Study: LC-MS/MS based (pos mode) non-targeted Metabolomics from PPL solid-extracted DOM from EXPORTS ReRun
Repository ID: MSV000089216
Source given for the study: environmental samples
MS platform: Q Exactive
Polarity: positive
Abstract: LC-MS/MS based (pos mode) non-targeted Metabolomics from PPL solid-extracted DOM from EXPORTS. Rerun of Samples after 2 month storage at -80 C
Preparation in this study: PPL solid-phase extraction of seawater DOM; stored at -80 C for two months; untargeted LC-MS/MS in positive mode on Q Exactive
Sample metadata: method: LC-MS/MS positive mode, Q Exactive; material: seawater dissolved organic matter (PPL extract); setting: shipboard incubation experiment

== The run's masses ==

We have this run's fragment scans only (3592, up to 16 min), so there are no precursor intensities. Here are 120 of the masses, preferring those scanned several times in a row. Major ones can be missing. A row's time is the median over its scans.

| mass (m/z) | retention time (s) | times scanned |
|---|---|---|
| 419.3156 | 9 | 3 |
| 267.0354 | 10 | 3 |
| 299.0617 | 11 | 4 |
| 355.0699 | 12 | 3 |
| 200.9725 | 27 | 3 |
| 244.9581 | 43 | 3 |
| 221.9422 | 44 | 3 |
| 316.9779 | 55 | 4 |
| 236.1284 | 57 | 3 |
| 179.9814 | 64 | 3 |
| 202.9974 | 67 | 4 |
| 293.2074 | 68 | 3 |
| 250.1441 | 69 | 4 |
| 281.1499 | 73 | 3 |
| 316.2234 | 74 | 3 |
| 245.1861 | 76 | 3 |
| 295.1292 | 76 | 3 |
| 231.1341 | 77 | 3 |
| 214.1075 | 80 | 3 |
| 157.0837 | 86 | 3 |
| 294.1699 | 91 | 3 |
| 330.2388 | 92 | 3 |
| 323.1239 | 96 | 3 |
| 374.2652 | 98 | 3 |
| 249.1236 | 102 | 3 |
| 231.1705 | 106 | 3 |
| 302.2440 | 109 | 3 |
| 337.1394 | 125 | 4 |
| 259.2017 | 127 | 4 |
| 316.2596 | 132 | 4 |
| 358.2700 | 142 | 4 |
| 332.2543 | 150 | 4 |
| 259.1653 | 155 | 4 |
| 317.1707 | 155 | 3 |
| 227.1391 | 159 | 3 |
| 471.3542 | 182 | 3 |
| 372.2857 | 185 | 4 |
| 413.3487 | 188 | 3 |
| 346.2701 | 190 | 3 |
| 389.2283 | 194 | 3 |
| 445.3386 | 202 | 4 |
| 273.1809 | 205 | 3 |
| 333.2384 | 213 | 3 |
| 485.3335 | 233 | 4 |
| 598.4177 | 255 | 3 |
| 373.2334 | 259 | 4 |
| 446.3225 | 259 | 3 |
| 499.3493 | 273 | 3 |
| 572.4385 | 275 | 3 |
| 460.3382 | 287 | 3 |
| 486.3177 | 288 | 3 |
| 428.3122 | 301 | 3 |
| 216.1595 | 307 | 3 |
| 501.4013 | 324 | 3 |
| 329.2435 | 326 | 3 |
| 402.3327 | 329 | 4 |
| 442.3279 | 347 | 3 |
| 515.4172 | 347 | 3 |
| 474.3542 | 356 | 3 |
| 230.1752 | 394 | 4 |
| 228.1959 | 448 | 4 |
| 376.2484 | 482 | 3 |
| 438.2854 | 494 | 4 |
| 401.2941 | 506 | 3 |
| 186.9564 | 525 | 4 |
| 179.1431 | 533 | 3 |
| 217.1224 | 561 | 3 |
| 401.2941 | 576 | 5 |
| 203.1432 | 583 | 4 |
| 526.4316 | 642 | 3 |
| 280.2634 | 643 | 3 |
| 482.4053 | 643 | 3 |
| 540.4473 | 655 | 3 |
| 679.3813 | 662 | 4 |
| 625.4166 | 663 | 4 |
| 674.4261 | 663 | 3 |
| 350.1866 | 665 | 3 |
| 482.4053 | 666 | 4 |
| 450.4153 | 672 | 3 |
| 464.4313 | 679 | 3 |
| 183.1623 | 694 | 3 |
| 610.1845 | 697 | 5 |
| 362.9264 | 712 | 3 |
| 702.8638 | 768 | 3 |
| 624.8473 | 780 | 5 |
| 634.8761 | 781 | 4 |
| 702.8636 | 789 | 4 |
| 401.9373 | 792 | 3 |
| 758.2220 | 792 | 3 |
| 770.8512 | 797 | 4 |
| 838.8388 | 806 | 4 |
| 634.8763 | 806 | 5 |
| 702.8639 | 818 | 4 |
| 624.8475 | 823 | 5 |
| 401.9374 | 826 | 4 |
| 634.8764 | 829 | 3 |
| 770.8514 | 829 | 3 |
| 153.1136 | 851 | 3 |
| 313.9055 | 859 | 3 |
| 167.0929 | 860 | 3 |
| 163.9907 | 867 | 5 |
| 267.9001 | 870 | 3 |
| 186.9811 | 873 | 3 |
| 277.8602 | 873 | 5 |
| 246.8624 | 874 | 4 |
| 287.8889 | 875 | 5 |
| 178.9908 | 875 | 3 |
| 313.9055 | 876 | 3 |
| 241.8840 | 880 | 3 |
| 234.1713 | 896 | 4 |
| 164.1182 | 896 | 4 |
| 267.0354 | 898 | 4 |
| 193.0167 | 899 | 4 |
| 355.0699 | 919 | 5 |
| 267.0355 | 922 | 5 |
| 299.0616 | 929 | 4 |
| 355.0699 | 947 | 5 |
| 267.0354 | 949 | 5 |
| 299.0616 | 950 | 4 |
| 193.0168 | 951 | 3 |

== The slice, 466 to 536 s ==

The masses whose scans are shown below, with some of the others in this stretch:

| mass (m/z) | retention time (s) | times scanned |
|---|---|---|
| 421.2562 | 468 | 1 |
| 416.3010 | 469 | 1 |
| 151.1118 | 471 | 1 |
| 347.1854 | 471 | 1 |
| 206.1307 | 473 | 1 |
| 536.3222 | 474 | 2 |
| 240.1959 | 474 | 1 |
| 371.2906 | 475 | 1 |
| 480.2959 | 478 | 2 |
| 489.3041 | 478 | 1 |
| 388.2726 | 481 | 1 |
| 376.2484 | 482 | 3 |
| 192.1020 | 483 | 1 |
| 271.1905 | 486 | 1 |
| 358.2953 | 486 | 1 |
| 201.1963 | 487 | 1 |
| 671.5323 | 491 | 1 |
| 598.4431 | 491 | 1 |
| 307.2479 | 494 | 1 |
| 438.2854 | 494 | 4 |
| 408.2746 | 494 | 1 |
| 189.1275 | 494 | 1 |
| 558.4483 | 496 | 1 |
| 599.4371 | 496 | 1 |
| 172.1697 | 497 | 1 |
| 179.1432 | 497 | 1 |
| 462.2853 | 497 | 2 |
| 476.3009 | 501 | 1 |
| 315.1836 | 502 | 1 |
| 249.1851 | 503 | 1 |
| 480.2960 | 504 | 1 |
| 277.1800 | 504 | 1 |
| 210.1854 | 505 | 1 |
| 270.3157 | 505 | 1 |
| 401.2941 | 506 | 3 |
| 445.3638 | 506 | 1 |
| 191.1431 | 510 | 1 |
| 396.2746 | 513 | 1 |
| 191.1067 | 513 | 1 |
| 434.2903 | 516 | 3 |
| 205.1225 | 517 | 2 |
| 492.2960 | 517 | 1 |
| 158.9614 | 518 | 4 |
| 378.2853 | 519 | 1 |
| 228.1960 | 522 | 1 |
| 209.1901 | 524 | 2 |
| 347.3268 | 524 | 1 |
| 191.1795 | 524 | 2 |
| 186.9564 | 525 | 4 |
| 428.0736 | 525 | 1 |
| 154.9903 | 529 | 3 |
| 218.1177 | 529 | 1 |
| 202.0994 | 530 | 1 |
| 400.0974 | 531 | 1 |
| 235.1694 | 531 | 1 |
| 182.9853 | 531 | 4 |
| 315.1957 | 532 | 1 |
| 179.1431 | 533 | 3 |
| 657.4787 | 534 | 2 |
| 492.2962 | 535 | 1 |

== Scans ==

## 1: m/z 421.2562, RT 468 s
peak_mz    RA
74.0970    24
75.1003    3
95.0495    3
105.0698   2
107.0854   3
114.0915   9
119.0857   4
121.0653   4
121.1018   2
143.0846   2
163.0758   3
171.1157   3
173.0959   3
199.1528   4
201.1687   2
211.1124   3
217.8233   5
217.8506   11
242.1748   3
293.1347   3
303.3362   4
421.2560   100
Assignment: The ion is C22H38NaO6+. Another ion of the same compound would help confirm this.

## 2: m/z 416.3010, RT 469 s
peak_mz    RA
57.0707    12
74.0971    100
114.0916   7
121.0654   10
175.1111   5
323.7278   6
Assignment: The ion is C22H42NO6+. Confidence 0.95. Class: Benzene and substituted derivatives. A better scan would help confirm this.

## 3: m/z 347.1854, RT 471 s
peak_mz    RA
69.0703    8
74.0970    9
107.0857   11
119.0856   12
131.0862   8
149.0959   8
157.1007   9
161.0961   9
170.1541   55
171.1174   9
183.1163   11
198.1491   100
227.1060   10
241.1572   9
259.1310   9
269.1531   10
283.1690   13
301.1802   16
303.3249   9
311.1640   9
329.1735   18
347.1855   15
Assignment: Losses from the precursor: CH2O2 to 301.1802, CH2O2 + H2O to 283.1690. The ion is C20H27O5+. Much of the strong signal is not assigned to this ion.

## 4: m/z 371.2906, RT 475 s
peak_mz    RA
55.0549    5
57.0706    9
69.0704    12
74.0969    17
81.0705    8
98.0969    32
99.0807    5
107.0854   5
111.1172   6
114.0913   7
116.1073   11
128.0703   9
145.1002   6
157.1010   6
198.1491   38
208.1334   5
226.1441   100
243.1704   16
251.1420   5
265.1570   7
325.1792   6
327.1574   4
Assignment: Best ion formula, uncertain: C20H39N2O4+. Confidence 0.69.

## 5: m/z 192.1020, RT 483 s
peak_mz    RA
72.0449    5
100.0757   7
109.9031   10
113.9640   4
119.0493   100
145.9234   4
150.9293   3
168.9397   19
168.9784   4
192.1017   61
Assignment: Low-mass fragments fit 100.0757 C5H10NO+, 72.0449 C3H6NO+. Formula candidates: C11H14NO2+ 0.80. Top candidate: [M+H]+ of C11H13NO2.

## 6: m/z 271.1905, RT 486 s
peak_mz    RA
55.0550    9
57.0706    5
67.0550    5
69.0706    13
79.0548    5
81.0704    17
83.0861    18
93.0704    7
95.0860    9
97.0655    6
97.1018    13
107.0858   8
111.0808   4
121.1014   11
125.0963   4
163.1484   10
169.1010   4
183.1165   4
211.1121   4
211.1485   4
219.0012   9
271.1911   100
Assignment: Low-mass fragments fit 163.1484 C12H19+, 121.1014 C9H13+, 97.1018 C7H13+, 83.0861 C6H11+, 81.0704 C6H9+.

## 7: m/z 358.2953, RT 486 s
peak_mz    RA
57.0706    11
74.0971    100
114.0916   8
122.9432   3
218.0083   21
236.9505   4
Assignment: The ion is C20H40NO4+. Confidence 0.96.

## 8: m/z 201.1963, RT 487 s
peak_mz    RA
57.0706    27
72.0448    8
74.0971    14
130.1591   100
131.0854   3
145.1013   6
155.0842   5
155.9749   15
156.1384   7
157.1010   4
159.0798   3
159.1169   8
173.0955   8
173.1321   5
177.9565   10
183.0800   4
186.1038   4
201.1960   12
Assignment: Best ion formula, uncertain: C11H25N2O+. Confidence 0.68.

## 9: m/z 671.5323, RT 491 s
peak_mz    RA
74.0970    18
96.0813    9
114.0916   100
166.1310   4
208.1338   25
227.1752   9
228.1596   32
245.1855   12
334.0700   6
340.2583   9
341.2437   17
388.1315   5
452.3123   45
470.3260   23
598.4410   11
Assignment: Low-mass fragments fit 114.0916 C6H12NO+, 96.0813 C6H10N+, 74.0970 C4H12N+.

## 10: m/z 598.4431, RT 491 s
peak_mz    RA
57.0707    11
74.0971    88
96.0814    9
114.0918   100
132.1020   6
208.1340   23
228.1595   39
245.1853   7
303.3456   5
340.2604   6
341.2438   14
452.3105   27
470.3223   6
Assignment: Low-mass fragments fit 132.1020 C6H14NO2+, 114.0918 C6H12NO+, 96.0814 C6H10N+, 74.0971 C4H12N+. Formula candidates: C32H60N3O7+ 0.17.

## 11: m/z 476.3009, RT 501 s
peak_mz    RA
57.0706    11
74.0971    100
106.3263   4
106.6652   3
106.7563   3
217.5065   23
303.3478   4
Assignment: Best ion formula, uncertain: C27H42NO6+. A better scan would help confirm this. Confidence 0.79.

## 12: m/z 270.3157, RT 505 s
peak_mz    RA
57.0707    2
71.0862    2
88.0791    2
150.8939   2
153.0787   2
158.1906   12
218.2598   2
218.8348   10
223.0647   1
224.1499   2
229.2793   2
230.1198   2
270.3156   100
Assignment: The ion is C18H40N+.

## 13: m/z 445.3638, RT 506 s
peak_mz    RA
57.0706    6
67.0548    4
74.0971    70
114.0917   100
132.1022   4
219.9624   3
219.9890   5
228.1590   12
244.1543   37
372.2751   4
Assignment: Precursor ion composition C24H49N2O5+; no structure assigned.

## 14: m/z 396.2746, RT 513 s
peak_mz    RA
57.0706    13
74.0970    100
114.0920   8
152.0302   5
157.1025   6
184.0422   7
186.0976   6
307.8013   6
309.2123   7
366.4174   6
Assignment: Best ion formula, uncertain: C22H38NO5+. Another ion of the same compound would help confirm this. Confidence 0.80.

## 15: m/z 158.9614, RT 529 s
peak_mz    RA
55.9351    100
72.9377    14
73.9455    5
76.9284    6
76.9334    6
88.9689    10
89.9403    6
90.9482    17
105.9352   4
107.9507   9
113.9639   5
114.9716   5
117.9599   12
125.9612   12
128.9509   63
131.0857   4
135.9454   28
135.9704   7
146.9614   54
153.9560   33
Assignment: Likely salt cluster ion. Confidence 0.80.

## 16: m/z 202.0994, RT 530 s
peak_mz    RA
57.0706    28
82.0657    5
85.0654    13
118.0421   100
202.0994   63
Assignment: Low-mass fragments fit 85.0654 C5H9O+, 82.0657 C5H8N+.

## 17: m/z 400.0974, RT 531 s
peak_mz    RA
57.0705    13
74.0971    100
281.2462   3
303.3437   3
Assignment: Low-mass fragments fit 74.0971 C4H12N+, 57.0705 C4H9+.

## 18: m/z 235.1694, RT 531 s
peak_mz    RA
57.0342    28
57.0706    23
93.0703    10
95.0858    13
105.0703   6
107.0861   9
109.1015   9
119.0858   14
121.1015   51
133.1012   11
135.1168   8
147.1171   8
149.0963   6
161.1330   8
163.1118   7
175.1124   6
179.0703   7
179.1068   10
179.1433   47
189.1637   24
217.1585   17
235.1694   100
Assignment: Losses from the precursor: H2O to 217.1585, CH2O2 to 189.1637, C4H8 to 179.1068. Ion C15H23O2+, likely [M+H]+ of C15H22O2; structure open. Confidence 0.88.

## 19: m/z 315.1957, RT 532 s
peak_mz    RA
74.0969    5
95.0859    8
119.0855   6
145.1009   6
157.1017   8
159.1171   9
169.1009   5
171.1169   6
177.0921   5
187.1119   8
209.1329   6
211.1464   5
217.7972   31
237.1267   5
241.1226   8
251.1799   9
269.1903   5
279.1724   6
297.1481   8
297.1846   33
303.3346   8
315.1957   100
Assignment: Losses from the precursor: CH2O2 to 269.1903, CH2O2 + H2O to 251.1799. Ion C20H27O3+, likely [M+H]+ of C20H26O3; structure open.

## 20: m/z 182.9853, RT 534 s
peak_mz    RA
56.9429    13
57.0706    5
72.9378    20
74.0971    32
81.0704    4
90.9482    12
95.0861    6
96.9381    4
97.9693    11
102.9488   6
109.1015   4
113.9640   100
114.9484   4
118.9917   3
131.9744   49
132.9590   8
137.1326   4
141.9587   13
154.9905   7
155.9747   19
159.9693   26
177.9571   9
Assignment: Likely inorganic or metal-containing ion. Confidence 0.80.

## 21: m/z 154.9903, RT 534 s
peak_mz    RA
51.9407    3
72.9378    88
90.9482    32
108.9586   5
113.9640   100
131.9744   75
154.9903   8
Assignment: Likely inorganic or metal-containing ion. Confidence 0.80.

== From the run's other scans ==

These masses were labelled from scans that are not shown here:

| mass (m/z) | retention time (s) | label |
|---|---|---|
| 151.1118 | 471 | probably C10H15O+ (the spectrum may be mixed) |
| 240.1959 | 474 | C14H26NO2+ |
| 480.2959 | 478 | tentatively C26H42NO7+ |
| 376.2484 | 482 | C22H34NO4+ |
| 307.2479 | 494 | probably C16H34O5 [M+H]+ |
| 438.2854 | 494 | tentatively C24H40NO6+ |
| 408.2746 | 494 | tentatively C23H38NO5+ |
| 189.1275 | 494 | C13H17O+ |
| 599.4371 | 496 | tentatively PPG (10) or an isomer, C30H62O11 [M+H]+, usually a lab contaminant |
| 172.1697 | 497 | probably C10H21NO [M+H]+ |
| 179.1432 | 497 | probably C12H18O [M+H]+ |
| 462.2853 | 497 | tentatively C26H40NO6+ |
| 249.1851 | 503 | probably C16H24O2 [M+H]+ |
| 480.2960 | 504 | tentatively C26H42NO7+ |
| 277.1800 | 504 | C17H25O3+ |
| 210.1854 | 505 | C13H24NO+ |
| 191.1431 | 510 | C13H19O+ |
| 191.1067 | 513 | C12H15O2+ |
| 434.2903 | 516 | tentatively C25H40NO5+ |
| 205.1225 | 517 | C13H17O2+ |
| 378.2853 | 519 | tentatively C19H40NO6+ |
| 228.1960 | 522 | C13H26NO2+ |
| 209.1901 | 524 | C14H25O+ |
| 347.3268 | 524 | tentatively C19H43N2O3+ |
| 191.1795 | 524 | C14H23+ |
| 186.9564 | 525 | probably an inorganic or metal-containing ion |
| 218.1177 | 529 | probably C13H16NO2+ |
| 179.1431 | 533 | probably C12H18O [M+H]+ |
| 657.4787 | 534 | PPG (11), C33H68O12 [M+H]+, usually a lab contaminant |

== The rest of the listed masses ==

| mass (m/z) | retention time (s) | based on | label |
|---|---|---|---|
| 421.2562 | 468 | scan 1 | probably C22H38NaO6+ |
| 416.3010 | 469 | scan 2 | probably C22H42NO6+ |
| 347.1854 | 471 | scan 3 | probably C20H27O5+ (the spectrum may be mixed) |
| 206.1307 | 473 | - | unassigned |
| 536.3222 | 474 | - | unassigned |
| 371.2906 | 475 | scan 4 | tentatively C20H39N2O4+ |
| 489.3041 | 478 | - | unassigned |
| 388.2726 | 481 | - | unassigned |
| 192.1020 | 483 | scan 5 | unassigned |
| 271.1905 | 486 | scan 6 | unassigned |
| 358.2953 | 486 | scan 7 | C20H40NO4+ |
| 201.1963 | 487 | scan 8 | tentatively C11H25N2O+ |
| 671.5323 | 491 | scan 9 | unassigned |
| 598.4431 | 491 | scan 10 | unassigned |
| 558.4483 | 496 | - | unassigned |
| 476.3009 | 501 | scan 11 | tentatively C27H42NO6+ |
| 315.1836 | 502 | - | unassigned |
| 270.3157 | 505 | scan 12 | probably C18H40N+ |
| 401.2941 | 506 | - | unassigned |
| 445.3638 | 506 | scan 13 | C24H49N2O5+ |
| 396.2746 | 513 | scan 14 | tentatively C22H38NO5+ |
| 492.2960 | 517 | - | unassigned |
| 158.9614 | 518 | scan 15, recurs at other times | probably a salt cluster ion (perhaps background, or a peak's tail) |
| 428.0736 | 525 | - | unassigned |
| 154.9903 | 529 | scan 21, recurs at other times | probably an inorganic or metal-containing ion (perhaps background, or a peak's tail) |
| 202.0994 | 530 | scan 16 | unassigned |
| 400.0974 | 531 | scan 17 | unassigned |
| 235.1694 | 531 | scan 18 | probably C15H22O2 [M+H]+ |
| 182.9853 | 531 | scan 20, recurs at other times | probably an inorganic or metal-containing ion (perhaps background, or a peak's tail) |
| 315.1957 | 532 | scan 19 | probably C20H26O3 [M+H]+ |
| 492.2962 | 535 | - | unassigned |